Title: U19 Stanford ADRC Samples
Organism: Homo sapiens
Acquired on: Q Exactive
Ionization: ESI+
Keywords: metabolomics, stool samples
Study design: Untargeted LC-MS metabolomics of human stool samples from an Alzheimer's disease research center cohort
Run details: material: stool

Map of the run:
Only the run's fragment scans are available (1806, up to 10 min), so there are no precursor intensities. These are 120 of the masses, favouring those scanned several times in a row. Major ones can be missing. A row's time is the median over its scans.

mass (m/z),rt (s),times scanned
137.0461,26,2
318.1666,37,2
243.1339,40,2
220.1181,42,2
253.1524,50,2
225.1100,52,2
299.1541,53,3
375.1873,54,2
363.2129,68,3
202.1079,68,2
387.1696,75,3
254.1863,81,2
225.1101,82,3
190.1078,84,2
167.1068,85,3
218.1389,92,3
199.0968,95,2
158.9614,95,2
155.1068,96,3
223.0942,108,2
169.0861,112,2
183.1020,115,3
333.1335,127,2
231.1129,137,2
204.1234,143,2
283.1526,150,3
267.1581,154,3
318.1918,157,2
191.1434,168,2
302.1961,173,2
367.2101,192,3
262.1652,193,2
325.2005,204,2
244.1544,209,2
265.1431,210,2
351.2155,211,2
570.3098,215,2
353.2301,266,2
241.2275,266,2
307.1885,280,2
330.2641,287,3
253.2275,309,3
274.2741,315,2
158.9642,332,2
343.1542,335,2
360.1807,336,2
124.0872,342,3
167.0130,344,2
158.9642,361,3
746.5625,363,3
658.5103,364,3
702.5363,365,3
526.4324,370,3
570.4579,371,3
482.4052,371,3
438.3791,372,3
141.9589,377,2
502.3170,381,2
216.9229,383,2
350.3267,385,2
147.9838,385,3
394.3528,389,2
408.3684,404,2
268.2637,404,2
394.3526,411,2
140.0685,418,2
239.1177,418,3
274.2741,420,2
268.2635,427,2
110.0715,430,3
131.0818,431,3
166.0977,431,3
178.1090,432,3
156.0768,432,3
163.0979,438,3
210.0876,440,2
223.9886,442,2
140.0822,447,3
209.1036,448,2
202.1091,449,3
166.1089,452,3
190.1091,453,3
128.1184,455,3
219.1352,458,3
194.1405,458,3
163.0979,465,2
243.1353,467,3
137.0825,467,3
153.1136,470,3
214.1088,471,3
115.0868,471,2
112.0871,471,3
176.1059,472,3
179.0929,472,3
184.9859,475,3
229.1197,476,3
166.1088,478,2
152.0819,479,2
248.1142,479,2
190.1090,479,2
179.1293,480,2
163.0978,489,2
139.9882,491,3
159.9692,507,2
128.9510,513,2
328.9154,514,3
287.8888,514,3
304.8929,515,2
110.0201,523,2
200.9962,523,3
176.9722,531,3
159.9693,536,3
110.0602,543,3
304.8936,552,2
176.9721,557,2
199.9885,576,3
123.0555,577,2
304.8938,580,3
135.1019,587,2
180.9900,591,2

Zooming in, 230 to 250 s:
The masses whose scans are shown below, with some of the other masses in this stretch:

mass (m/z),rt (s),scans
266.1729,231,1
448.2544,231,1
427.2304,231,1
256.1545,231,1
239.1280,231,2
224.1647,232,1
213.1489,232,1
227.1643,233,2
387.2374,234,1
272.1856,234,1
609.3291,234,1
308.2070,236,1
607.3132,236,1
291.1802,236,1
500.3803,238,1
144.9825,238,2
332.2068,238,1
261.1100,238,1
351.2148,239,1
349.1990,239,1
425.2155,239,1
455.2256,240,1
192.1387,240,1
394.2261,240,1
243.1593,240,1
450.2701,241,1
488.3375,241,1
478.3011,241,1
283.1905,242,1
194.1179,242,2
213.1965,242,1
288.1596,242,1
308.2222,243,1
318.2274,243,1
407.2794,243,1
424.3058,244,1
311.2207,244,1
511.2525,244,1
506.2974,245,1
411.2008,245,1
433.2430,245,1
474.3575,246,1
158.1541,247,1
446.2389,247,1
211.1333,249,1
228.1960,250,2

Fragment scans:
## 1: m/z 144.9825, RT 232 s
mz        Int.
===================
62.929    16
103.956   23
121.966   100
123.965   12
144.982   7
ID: Reads as inorganic or metal-containing ion. (p = 0.80)

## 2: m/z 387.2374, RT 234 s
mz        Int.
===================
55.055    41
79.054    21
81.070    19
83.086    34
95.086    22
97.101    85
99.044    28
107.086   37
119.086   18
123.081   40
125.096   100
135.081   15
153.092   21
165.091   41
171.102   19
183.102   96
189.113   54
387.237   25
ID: Ion formula C20H35O7+; adduct and structure open. (p = 1.00).
Fragment ions:
- m/z 387.237 C20H35O7+ (precursor)
- m/z 189.113 C9H17O4+
- m/z 183.102 C10H15O3+
- m/z 171.102 C9H15O3+
- m/z 165.091 C10H13O2+
- m/z 153.092 C9H13O2+
- m/z 135.081 C9H11O+
- m/z 125.096 C8H13O+
- m/z 123.081 C8H11O+
- m/z 119.086 C9H11+
- m/z 107.086 C8H11+
- m/z 99.044 C5H7O2+
- m/z 97.101 C7H13+
- m/z 95.086 C7H11+
- m/z 83.086 C6H11+
- m/z 81.070 C6H9+
- m/z 79.054 C6H7+
- m/z 55.055 C4H7+

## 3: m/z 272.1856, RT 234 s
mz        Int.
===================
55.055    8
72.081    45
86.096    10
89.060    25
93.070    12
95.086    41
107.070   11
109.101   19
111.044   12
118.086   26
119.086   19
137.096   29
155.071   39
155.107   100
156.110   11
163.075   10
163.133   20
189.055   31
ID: Ion formula C14H26NO4+; adduct and structure open. (p = 0.98).
Fragment ions:
- m/z 163.133 C8H19O3+
- m/z 155.107 C9H15O2+
- m/z 155.071 C8H11O3+
- m/z 137.096 C9H13O+
- m/z 119.086 C9H11+
- m/z 111.044 C6H7O2+
- m/z 109.101 C8H13+
- m/z 107.070 C4H11O3+
- m/z 95.086 C7H11+
- m/z 93.070 C7H9+
- m/z 55.055 C4H7+

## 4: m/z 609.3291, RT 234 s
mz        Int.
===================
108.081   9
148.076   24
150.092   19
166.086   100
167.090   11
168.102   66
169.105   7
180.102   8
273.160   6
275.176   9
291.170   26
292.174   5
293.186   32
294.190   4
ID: Ion formula C33H45N4O7+; adduct and structure open. (p = 0.96).
Fragment ions:
- m/z 293.186 C16H25N2O3+
- m/z 291.170 C16H23N2O3+
- m/z 275.176 C16H23N2O2+
- m/z 273.160 C16H21N2O2+
- m/z 180.102 C10H14NO2+
- m/z 168.102 C9H14NO2+
- m/z 166.086 C9H12NO2+
- m/z 150.092 C9H12NO+
- m/z 148.076 C9H10NO+
- m/z 108.081 C7H10N+

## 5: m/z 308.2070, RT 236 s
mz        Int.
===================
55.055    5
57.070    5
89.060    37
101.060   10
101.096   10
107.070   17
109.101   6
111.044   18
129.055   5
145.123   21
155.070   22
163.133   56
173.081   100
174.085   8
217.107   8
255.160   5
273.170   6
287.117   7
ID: Ion formula C14H30NO6+; adduct and structure open. (p = 1.00).
Fragment ions:
- m/z 273.170 C14H25O5+ (loss of H2O + NH3)
- m/z 255.160 C14H23O4+ (loss of 2 H2O + NH3)
- m/z 163.133 C8H19O3+
- m/z 155.070 C8H11O3+
- m/z 145.123 C8H17O2+
- m/z 129.055 C6H9O3+
- m/z 111.044 C6H7O2+
- m/z 109.101 C8H13+
- m/z 107.070 C4H11O3+
- m/z 101.096 C6H13O+
- m/z 101.060 C5H9O2+
- m/z 89.060 C4H9O2+
- m/z 57.070 C4H9+
- m/z 55.055 C4H7+

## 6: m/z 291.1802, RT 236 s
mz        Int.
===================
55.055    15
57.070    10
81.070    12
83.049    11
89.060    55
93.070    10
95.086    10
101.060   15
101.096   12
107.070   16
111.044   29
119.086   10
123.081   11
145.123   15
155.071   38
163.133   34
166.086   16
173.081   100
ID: Ion C14H27O6+, likely [M+H]+ of C14H26O6; structure open. (p = 0.95).
Fragment ions:
- m/z 173.081 C8H13O4+
- m/z 163.133 C8H19O3+
- m/z 155.071 C8H11O3+
- m/z 145.123 C8H17O2+
- m/z 123.081 C8H11O+
- m/z 119.086 C9H11+
- m/z 111.044 C6H7O2+
- m/z 107.070 C4H11O3+
- m/z 101.096 C6H13O+
- m/z 101.060 C5H9O2+
- m/z 95.086 C7H11+
- m/z 93.070 C7H9+
- m/z 89.060 C4H9O2+
- m/z 83.049 C5H7O+
- m/z 81.070 C6H9+
- m/z 57.070 C4H9+
- m/z 55.055 C4H7+
Candidates for C14H26O6 [M+H]+, with the chance of each:
- 6-[2-(2-butoxyethoxy)ethoxy]-6-oxohexanoic acid, CCCCOCCOCCOC(=O)CCCCC(=O)O, p=0.46
- something else, p=0.54

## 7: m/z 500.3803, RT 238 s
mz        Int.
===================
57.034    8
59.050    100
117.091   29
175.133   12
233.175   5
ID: Likely PPG (8), CC(O)COC(C)COC(C)COC(C)COC(C)COC(C)COC(C)COC(C)CO (C24H50O9, [M+NH4]+). (p = 0.72).
Fragment ions:
- m/z 233.175 C12H25O4+
- m/z 175.133 C9H19O3+
- m/z 117.091 C6H13O2+
- m/z 59.050 C3H7O+
- m/z 57.034 C3H5O+
Candidates for C24H50O9 [M+NH4]+, with the chance of each:
- PPG (8), CC(O)COC(C)COC(C)COC(C)COC(C)COC(C)COC(C)COC(C)CO, p=0.72
- CC(O)COC(C)COC(C)COC(C)COCC(C)OCC(C)OCC(C)OCC(C)O, p=0.06
- something else, p=0.22

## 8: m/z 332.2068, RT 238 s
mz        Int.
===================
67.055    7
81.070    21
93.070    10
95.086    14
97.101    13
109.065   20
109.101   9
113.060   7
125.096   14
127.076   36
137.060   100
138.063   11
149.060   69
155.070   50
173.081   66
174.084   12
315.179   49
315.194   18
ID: Ion C16H30NO6+, likely [M+NH4]+ of C16H26O6; structure open. (p = 0.91).
Fragment ions:
- m/z 173.081 C8H13O4+
- m/z 155.070 C8H11O3+
- m/z 149.060 C9H9O2+
- m/z 137.060 C8H9O2+
- m/z 127.076 C7H11O2+
- m/z 125.096 C8H13O+
- m/z 113.060 C6H9O2+
- m/z 109.101 C8H13+
- m/z 109.065 C7H9O+
- m/z 97.101 C7H13+
- m/z 95.086 C7H11+
- m/z 93.070 C7H9+
- m/z 81.070 C6H9+
- m/z 67.055 C5H7+

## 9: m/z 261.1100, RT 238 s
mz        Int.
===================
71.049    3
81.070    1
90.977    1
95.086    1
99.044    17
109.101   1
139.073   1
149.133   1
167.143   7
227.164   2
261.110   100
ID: Ion C13H18NaO4+, likely [M+Na]+ of C13H18O4; structure open. This ion alone may not settle the call. (p = 0.93).
Fragment ions:
- m/z 261.110 C13H18NaO4+ (precursor)
- m/z 149.133 C11H17+
- m/z 139.073 C6H12NaO2+
- m/z 109.101 C8H13+
- m/z 99.044 C5H7O2+
- m/z 95.086 C7H11+
- m/z 81.070 C6H9+
- m/z 71.049 C4H7O+

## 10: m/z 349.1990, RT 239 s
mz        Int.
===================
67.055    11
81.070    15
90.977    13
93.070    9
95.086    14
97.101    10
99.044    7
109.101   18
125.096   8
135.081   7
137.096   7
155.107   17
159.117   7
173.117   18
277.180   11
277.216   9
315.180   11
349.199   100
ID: Best ion formula, uncertain: C18H30NaO5+. (p = 0.67).
Fragment ions:
- m/z 349.199 C18H30NaO5+ (precursor)
- m/z 277.180 C17H25O3+
- m/z 173.117 C9H17O3+
- m/z 159.117 C12H15+
- m/z 155.107 C9H15O2+
- m/z 137.096 C9H13O+
- m/z 135.081 C9H11O+
- m/z 125.096 C8H13O+
- m/z 109.101 C8H13+
- m/z 99.044 C5H7O2+
- m/z 97.101 C7H13+
- m/z 95.086 C7H11+
- m/z 93.070 C7H9+
- m/z 81.070 C6H9+
- m/z 67.055 C5H7+

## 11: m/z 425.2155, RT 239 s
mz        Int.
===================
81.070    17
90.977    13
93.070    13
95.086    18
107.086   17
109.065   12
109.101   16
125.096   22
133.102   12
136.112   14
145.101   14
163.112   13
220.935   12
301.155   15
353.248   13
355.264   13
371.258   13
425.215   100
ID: Best ion formula, uncertain: C20H34NaO8+. This ion alone may not settle the call. (p = 0.68).
Fragment ions:
- m/z 425.215 C20H34NaO8+ (precursor)
- m/z 163.112 C11H15O+
- m/z 145.101 C11H13+
- m/z 133.102 C10H13+
- m/z 125.096 C8H13O+
- m/z 109.101 C8H13+
- m/z 109.065 C7H9O+
- m/z 107.086 C8H11+
- m/z 95.086 C7H11+
- m/z 93.070 C7H9+
- m/z 81.070 C6H9+

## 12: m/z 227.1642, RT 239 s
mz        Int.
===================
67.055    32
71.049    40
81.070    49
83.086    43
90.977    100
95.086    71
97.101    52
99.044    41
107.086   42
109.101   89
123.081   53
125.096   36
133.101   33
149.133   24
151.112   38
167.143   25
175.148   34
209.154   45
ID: Ion formula C13H23O3+; adduct and structure open. (p = 1.00).
Fragment ions:
- m/z 209.154 C13H21O2+ (loss of H2O)
- m/z 167.143 C11H19O+ (loss of C2H4O2)
- m/z 151.112 C10H15O+ (loss of C3H8O2)
- m/z 149.133 C11H17+ (loss of C2H6O3)
- m/z 133.101 C10H13+
- m/z 125.096 C8H13O+
- m/z 123.081 C8H11O+
- m/z 109.101 C8H13+
- m/z 107.086 C8H11+
- m/z 99.044 C5H7O2+
- m/z 97.101 C7H13+
- m/z 95.086 C7H11+
- m/z 83.086 C6H11+
- m/z 81.070 C6H9+
- m/z 71.049 C4H7O+
- m/z 67.055 C5H7+

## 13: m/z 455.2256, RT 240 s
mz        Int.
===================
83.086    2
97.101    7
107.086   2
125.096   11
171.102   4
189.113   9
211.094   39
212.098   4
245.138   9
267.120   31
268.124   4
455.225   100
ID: Best ion formula, uncertain: C21H36NaO9+.
Fragment ions:
- m/z 455.225 C21H36NaO9+ (precursor)
- m/z 267.120 C12H20NaO5+
- m/z 245.138 C12H21O5+
- m/z 211.094 C9H16NaO4+
- m/z 189.113 C9H17O4+
- m/z 171.102 C9H15O3+
- m/z 125.096 C8H13O+
- m/z 107.086 C8H11+
- m/z 97.101 C7H13+
- m/z 83.086 C6H11+

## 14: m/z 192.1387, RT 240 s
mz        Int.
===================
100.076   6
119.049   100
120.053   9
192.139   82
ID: Ion formula C12H18NO+; adduct and structure open. (p = 1.00). Likely class: Benzene and substituted derivatives.
Fragment ions:
- m/z 192.139 C12H18NO+ (precursor)
- m/z 119.049 C8H7O+ (loss of C4H11N)
- m/z 100.076 C5H10NO+ (loss of C7H8)

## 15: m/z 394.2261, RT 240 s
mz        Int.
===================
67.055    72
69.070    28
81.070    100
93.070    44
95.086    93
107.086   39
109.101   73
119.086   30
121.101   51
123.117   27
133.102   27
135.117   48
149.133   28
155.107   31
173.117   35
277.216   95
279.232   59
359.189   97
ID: Ion C18H36NO6S+, likely [M+NH4]+ of C18H32O6S; structure open. (p = 0.91).
Fragment ions:
- m/z 359.189 C18H31O5S+ (loss of H2O + NH3)
- m/z 173.117 C9H17O3+
- m/z 155.107 C9H15O2+
- m/z 149.133 C11H17+
- m/z 135.117 C10H15+
- m/z 133.102 C10H13+
- m/z 123.117 C9H15+
- m/z 121.101 C9H13+
- m/z 119.086 C9H11+
- m/z 109.101 C8H13+
- m/z 107.086 C8H11+
- m/z 95.086 C7H11+
- m/z 93.070 C7H9+
- m/z 81.070 C6H9+
- m/z 69.070 C5H9+
- m/z 67.055 C5H7+

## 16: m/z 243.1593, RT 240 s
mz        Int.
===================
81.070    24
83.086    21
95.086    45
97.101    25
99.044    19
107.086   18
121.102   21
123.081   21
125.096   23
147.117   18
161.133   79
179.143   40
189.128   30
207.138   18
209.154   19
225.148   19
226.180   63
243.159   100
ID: A weak lead: FA 13:2;O2, C13H22O4, [M+H]+. (p = 0.63).
Fragment ions:
- m/z 243.159 C13H23O4+ (precursor)
- m/z 225.148 C13H21O3+ (loss of H2O)
- m/z 207.138 C13H19O2+ (loss of 2 H2O)
- m/z 189.128 C13H17O+ (loss of 3 H2O)
- m/z 179.143 C12H19O+ (loss of CH2O2 + H2O)
- m/z 161.133 C12H17+
- m/z 147.117 C11H15+
- m/z 125.096 C8H13O+
- m/z 123.081 C8H11O+
- m/z 121.102 C9H13+
- m/z 107.086 C8H11+
- m/z 99.044 C5H7O2+
- m/z 97.101 C7H13+
- m/z 95.086 C7H11+
- m/z 83.086 C6H11+
- m/z 81.070 C6H9+

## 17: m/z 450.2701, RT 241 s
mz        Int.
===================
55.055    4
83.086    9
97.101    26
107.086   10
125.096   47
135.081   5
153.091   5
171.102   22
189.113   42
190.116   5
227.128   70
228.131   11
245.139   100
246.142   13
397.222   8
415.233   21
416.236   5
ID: Best ion formula, uncertain: C21H40NO9+.
Fragment ions:
- m/z 415.233 C21H35O8+ (loss of H2O + NH3)
- m/z 397.222 C21H33O7+ (loss of 2 H2O + NH3)
- m/z 245.139 C12H21O5+
- m/z 227.128 C12H19O4+
- m/z 189.113 C9H17O4+
- m/z 171.102 C9H15O3+
- m/z 153.091 C9H13O2+
- m/z 135.081 C9H11O+
- m/z 125.096 C8H13O+
- m/z 107.086 C8H11+
- m/z 97.101 C7H13+
- m/z 83.086 C6H11+
- m/z 55.055 C4H7+

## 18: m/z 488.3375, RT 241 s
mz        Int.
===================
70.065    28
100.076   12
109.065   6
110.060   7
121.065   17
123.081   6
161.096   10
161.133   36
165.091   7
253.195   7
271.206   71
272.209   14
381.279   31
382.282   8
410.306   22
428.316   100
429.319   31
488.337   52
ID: Ion formula C29H46NO5+; adduct and structure open. (p = 1.00). Likely class: Steroids and steroid derivatives.
Fragment ions:
- m/z 488.337 C29H46NO5+ (precursor)
- m/z 428.316 C27H42NO3+ (loss of C2H4O2)
- m/z 410.306 C27H40NO2+ (loss of C2H6O3)
- m/z 381.279 C26H37O2+
- m/z 271.206 C19H27O+
- m/z 253.195 C19H25+
- m/z 165.091 C10H13O2+
- m/z 161.133 C12H17+
- m/z 161.096 C11H13O+
- m/z 123.081 C8H11O+
- m/z 121.065 C8H9O+
- m/z 110.060 C6H8NO+
- m/z 109.065 C7H9O+
- m/z 100.076 C5H10NO+
- m/z 70.065 C4H8N+

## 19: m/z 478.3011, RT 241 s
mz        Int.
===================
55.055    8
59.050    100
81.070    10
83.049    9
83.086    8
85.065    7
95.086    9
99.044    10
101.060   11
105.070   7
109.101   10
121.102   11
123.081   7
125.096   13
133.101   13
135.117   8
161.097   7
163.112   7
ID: Ion C23H44NO9+, likely [M+NH4]+ of C23H40O9; structure open. This scan alone may not settle the call. (p = 0.81).
Fragment ions:
- m/z 163.112 C11H15O+
- m/z 161.097 C11H13O+
- m/z 135.117 C10H15+
- m/z 133.101 C10H13+
- m/z 125.096 C8H13O+
- m/z 123.081 C8H11O+
- m/z 121.102 C9H13+
- m/z 109.101 C8H13+
- m/z 105.070 C8H9+
- m/z 101.060 C5H9O2+
- m/z 99.044 C5H7O2+
- m/z 95.086 C7H11+
- m/z 85.065 C5H9O+
- m/z 83.086 C6H11+
- m/z 83.049 C5H7O+
- m/z 81.070 C6H9+
- m/z 59.050 C3H7O+
- m/z 55.055 C4H7+

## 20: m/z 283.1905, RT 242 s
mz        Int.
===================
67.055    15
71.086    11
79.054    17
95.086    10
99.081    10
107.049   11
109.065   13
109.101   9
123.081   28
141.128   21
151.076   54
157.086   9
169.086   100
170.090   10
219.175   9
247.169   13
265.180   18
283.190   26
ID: Ion formula C16H27O4+; adduct and structure open. (p = 1.00).
Fragment ions:
- m/z 283.190 C16H27O4+ (precursor)
- m/z 265.180 C16H25O3+ (loss of H2O)
- m/z 247.169 C16H23O2+ (loss of 2 H2O)
- m/z 219.175 C15H23O+ (loss of CH2O2 + H2O)
- m/z 169.086 C9H13O3+
- m/z 157.086 C8H13O3+
- m/z 151.076 C9H11O2+
- m/z 141.128 C9H17O+
- m/z 123.081 C8H11O+
- m/z 109.101 C8H13+
- m/z 109.065 C7H9O+
- m/z 107.049 C7H7O+
- m/z 99.081 C6H11O+
- m/z 95.086 C7H11+
- m/z 79.054 C6H7+
- m/z 71.086 C5H11+
- m/z 67.055 C5H7+

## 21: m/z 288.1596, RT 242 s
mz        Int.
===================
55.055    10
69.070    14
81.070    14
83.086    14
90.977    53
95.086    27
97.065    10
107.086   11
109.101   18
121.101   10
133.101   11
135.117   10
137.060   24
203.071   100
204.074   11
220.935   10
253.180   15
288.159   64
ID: Ion formula C17H22NO3+; adduct and structure open. This scan alone may not settle the call. (p = 0.98).
Fragment ions:
- m/z 288.159 C17H22NO3+ (precursor)
- m/z 203.071 C12H11O3+ (loss of C5H11N)
- m/z 137.060 C8H9O2+
- m/z 135.117 C10H15+
- m/z 133.101 C10H13+
- m/z 121.101 C9H13+
- m/z 109.101 C8H13+
- m/z 107.086 C8H11+
- m/z 97.065 C6H9O+
- m/z 95.086 C7H11+
- m/z 83.086 C6H11+
- m/z 81.070 C6H9+
- m/z 69.070 C5H9+
- m/z 55.055 C4H7+

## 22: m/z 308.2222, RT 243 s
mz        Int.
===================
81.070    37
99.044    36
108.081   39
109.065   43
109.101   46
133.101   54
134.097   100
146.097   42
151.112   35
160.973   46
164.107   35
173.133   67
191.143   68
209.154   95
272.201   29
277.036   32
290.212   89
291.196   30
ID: Ion formula C18H30NO3+; adduct and structure open. (p = 0.98).
Fragment ions:
- m/z 291.196 C18H27O3+ (loss of NH3)
- m/z 290.212 C18H28NO2+ (loss of H2O)
- m/z 272.201 C18H26NO+ (loss of 2 H2O)
- m/z 209.154 C13H21O2+ (loss of C5H9NO)
- m/z 191.143 C13H19O+
- m/z 173.133 C13H17+
- m/z 164.107 C10H14NO+
- m/z 151.112 C10H15O+
- m/z 146.097 C10H12N+
- m/z 134.097 C9H12N+
- m/z 133.101 C10H13+
- m/z 109.101 C8H13+
- m/z 109.065 C7H9O+
- m/z 108.081 C7H10N+
- m/z 99.044 C5H7O2+
- m/z 81.070 C6H9+

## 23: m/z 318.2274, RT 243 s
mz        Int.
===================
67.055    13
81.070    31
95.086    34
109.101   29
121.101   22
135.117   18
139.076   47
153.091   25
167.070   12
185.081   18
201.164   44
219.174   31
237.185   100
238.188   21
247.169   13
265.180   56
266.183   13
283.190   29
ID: Ion C16H32NO5+, likely [M+NH4]+ of C16H28O5; structure open. (p = 0.97).
Fragment ions:
- m/z 283.190 C16H27O4+ (loss of H2O + NH3)
- m/z 265.180 C16H25O3+ (loss of 2 H2O + NH3)
- m/z 247.169 C16H23O2+
- m/z 237.185 C15H25O2+
- m/z 219.174 C15H23O+
- m/z 201.164 C15H21+
- m/z 167.070 C9H11O3+
- m/z 153.091 C9H13O2+
- m/z 139.076 C8H11O2+
- m/z 135.117 C10H15+
- m/z 121.101 C9H13+
- m/z 109.101 C8H13+
- m/z 95.086 C7H11+
- m/z 81.070 C6H9+
- m/z 67.055 C5H7+

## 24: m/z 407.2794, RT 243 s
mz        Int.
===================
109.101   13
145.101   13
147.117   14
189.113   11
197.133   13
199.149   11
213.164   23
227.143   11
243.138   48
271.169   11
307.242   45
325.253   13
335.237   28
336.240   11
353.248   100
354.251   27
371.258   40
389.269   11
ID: Level 2: 3-alpha-7-beta-12-keto | C24H38O5 | [M+H]+ | CC(CCC(=O)O)C1CCC2C3C(O)CC4CC(O)CCC4(C)C3CC(=O)C12C.
Fragment ions:
- m/z 389.269 C24H37O4+ (loss of H2O)
- m/z 371.258 C24H35O3+ (loss of 2 H2O)
- m/z 353.248 C24H33O2+ (loss of 3 H2O)
- m/z 335.237 C24H31O+
- m/z 325.253 C23H33O+
- m/z 307.242 C23H31+
- m/z 213.164 C16H21+
- m/z 199.149 C15H19+
- m/z 197.133 C15H17+
- m/z 147.117 C11H15+
- m/z 145.101 C11H13+
- m/z 109.101 C8H13+

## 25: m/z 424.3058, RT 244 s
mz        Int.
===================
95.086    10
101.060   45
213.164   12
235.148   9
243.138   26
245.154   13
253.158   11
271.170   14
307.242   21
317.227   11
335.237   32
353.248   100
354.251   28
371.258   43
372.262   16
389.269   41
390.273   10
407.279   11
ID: Appears at about the same time as scan 24, and the two masses fit one molecule, C24H38O5, as [M+H]+ there and [M+NH4]+ here. The ion is then C24H42NO5+.
Fragment ions:
- m/z 407.279 C24H39O5+ (loss of NH3)
- m/z 389.269 C24H37O4+ (loss of H2O + NH3)
- m/z 371.258 C24H35O3+ (loss of 2 H2O + NH3)
- m/z 353.248 C24H33O2+
- m/z 335.237 C24H31O+
- m/z 307.242 C23H31+
- m/z 213.164 C16H21+
- m/z 101.060 C5H9O2+
- m/z 95.086 C7H11+

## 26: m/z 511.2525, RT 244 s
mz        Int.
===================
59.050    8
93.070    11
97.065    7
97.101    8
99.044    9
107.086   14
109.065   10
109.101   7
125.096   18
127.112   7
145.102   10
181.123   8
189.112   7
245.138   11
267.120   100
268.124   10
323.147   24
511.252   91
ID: Best ion formula, uncertain: C24H40NaO10+. (p = 0.88).
Fragment ions:
- m/z 511.252 C24H40NaO10+ (precursor)
- m/z 323.147 C15H24NaO6+
- m/z 267.120 C12H20NaO5+
- m/z 245.138 C12H21O5+
- m/z 189.112 C9H17O4+
- m/z 181.123 C11H17O2+
- m/z 145.102 C11H13+
- m/z 127.112 C8H15O+
- m/z 125.096 C8H13O+
- m/z 109.101 C8H13+
- m/z 109.065 C7H9O+
- m/z 107.086 C8H11+
- m/z 99.044 C5H7O2+
- m/z 97.101 C7H13+
- m/z 97.065 C6H9O+
- m/z 93.070 C7H9+
- m/z 59.050 C3H7O+

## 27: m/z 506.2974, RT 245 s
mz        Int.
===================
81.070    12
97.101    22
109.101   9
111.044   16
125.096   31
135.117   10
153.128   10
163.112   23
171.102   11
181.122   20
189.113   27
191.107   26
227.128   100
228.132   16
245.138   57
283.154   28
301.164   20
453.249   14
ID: Best ion formula, uncertain: C24H44NO10+. (p = 0.88).
Fragment ions:
- m/z 453.249 C24H37O8+ (loss of 2 H2O + NH3)
- m/z 301.164 C15H25O6+
- m/z 283.154 C15H23O5+
- m/z 245.138 C12H21O5+
- m/z 227.128 C12H19O4+
- m/z 191.107 C12H15O2+
- m/z 189.113 C9H17O4+
- m/z 181.122 C11H17O2+
- m/z 171.102 C9H15O3+
- m/z 163.112 C11H15O+
- m/z 153.128 C10H17O+
- m/z 135.117 C10H15+
- m/z 125.096 C8H13O+
- m/z 111.044 C6H7O2+
- m/z 109.101 C8H13+
- m/z 97.101 C7H13+
- m/z 81.070 C6H9+

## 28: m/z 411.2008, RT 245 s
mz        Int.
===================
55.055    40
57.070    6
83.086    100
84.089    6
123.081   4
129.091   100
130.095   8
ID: Ion C21H31O8+, likely [M+H]+ of C21H30O8; structure open. (p = 0.96).
Fragment ions:
- m/z 129.091 C7H13O2+
- m/z 123.081 C8H11O+
- m/z 83.086 C6H11+
- m/z 57.070 C4H9+
- m/z 55.055 C4H7+

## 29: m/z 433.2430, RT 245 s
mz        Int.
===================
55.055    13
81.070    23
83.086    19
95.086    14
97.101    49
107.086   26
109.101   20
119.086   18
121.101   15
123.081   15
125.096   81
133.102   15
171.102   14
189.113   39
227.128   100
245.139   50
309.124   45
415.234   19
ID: Best ion formula, uncertain: C21H37O9+.
Fragment ions:
- m/z 415.234 C21H35O8+ (loss of H2O)
- m/z 245.139 C12H21O5+
- m/z 227.128 C12H19O4+
- m/z 189.113 C9H17O4+
- m/z 171.102 C9H15O3+
- m/z 133.102 C10H13+
- m/z 125.096 C8H13O+
- m/z 123.081 C8H11O+
- m/z 121.101 C9H13+
- m/z 119.086 C9H11+
- m/z 109.101 C8H13+
- m/z 107.086 C8H11+
- m/z 97.101 C7H13+
- m/z 95.086 C7H11+
- m/z 83.086 C6H11+
- m/z 81.070 C6H9+
- m/z 55.055 C4H7+

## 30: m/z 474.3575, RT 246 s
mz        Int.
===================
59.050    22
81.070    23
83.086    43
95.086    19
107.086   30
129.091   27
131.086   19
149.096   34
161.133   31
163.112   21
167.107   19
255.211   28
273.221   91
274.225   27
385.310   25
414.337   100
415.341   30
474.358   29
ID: Best ion formula, uncertain: C29H48NO4+. (p = 0.61).
Fragment ions:
- m/z 474.358 C29H48NO4+ (precursor)
- m/z 414.337 C27H44NO2+ (loss of C2H4O2)
- m/z 385.310 C26H41O2+ (loss of C3H7NO2)
- m/z 273.221 C19H29O+
- m/z 255.211 C19H27+
- m/z 167.107 C10H15O2+
- m/z 163.112 C11H15O+
- m/z 161.133 C12H17+
- m/z 149.096 C10H13O+
- m/z 131.086 C10H11+
- m/z 129.091 C7H13O2+
- m/z 107.086 C8H11+
- m/z 95.086 C7H11+
- m/z 83.086 C6H11+
- m/z 81.070 C6H9+
- m/z 59.050 C3H7O+

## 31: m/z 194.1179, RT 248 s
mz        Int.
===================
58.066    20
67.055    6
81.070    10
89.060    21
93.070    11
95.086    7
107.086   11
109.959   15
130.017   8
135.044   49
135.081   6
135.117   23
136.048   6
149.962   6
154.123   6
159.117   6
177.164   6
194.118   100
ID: Ion formula C11H16NO2+; adduct and structure open. (p = 0.97).
Fragment ions:
- m/z 194.118 C11H16NO2+ (precursor)
- m/z 135.117 C10H15+ (loss of CHNO2)
- m/z 135.081 C9H11O+ (loss of C2H5NO)
- m/z 135.044 C8H7O2+ (loss of C3H9N)
- m/z 107.086 C8H11+ (loss of C3H5NO2)
- m/z 95.086 C7H11+ (loss of C4H5NO2)
- m/z 93.070 C7H9+
- m/z 81.070 C6H9+
- m/z 67.055 C5H7+
- m/z 58.066 C3H8N+
Candidates for C11H16NO2 [M]+, with the chance of each:
- (4-carboxyphenyl)methyl-trimethylazanium, C[N+](C)(C)Cc1ccc(C(=O)O)cc1, p=0.16
- something else, p=0.84

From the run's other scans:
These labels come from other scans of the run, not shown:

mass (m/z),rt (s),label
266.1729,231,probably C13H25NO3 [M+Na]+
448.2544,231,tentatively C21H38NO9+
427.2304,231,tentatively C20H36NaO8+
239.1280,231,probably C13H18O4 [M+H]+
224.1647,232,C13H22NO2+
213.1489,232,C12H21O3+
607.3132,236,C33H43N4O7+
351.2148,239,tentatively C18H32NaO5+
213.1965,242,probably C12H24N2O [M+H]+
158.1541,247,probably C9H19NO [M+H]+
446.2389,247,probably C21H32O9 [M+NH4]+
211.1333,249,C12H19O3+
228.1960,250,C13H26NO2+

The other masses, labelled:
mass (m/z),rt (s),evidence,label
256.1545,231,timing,probably [M+NH4]+ of the molecule that gives 239.1280 (C13H18O4)
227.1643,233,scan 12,C13H23O3+
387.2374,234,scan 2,C20H35O7+
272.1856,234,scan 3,C14H26NO4+
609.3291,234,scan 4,C33H45N4O7+
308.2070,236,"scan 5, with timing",probably [M+NH4]+ of the molecule that gives 291.1802 (C14H26O6)
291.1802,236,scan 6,probably C14H26O6 [M+H]+
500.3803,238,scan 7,"likely PPG (8), C24H50O9 [M+NH4]+, usually a lab contaminant"
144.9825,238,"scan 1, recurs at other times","probably an inorganic or metal-containing ion (perhaps background, or a peak's tail)"
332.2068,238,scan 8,probably C16H26O6 [M+NH4]+
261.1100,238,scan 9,probably C13H18O4 [M+Na]+
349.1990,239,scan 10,tentatively C18H30NaO5+
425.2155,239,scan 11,tentatively C20H34NaO8+
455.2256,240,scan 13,tentatively C21H36NaO9+
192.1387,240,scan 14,C12H18NO+
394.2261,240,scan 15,probably C18H32O6S [M+NH4]+
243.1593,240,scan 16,"tentatively FA 13:2;O2, C13H22O4 [M+H]+"
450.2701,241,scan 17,tentatively C21H40NO9+
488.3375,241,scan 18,C29H46NO5+
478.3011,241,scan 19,probably C23H40O9 [M+NH4]+
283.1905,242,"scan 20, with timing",probably [M+H-H2O]+ of the molecule that gives 318.2274 (C16H28O5)
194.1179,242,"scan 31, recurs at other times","C11H16NO2+ (perhaps background, or a peak's tail)"
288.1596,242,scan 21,probably C17H22NO3+
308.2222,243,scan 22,C18H30NO3+
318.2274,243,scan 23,probably C16H28O5 [M+NH4]+
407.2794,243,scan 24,"putatively 3-alpha-7-beta-12-keto, C24H38O5 [M+H]+"
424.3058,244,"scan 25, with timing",probably [M+NH4]+ of the molecule that gives 407.2794 (putatively 3-alpha-7-beta-12-keto)
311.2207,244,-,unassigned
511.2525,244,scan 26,tentatively C24H40NaO10+
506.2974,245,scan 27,tentatively C24H44NO10+
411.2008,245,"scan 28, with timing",probably [M+H-H2O]+ of the molecule that gives 446.2389 (C21H32O9)
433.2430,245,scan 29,tentatively C21H37O9+
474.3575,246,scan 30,tentatively C29H48NO4+

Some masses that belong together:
- At 231 s, 2 masses probably come from one molecule, C13H18O4: 239.1280 [M+H]+ and 256.1545 [M+NH4]+.
- At 236 s, 2 masses probably come from one molecule, C14H26O6: 291.1802 [M+H]+ and 308.2070 [M+NH4]+.
- At 243 s, 2 masses probably come from one molecule, C16H28O5: 318.2274 [M+NH4]+ and 283.1905 [M+H-H2O]+.
- At 243 s, 2 masses probably come from one molecule, putatively 3-alpha-7-beta-12-keto (C24H38O5): 407.2794 [M+H]+ and 424.3058 [M+NH4]+.
- At 247 s, 2 masses probably come from one molecule, C21H32O9: 446.2389 [M+NH4]+ and 411.2008 [M+H-H2O]+.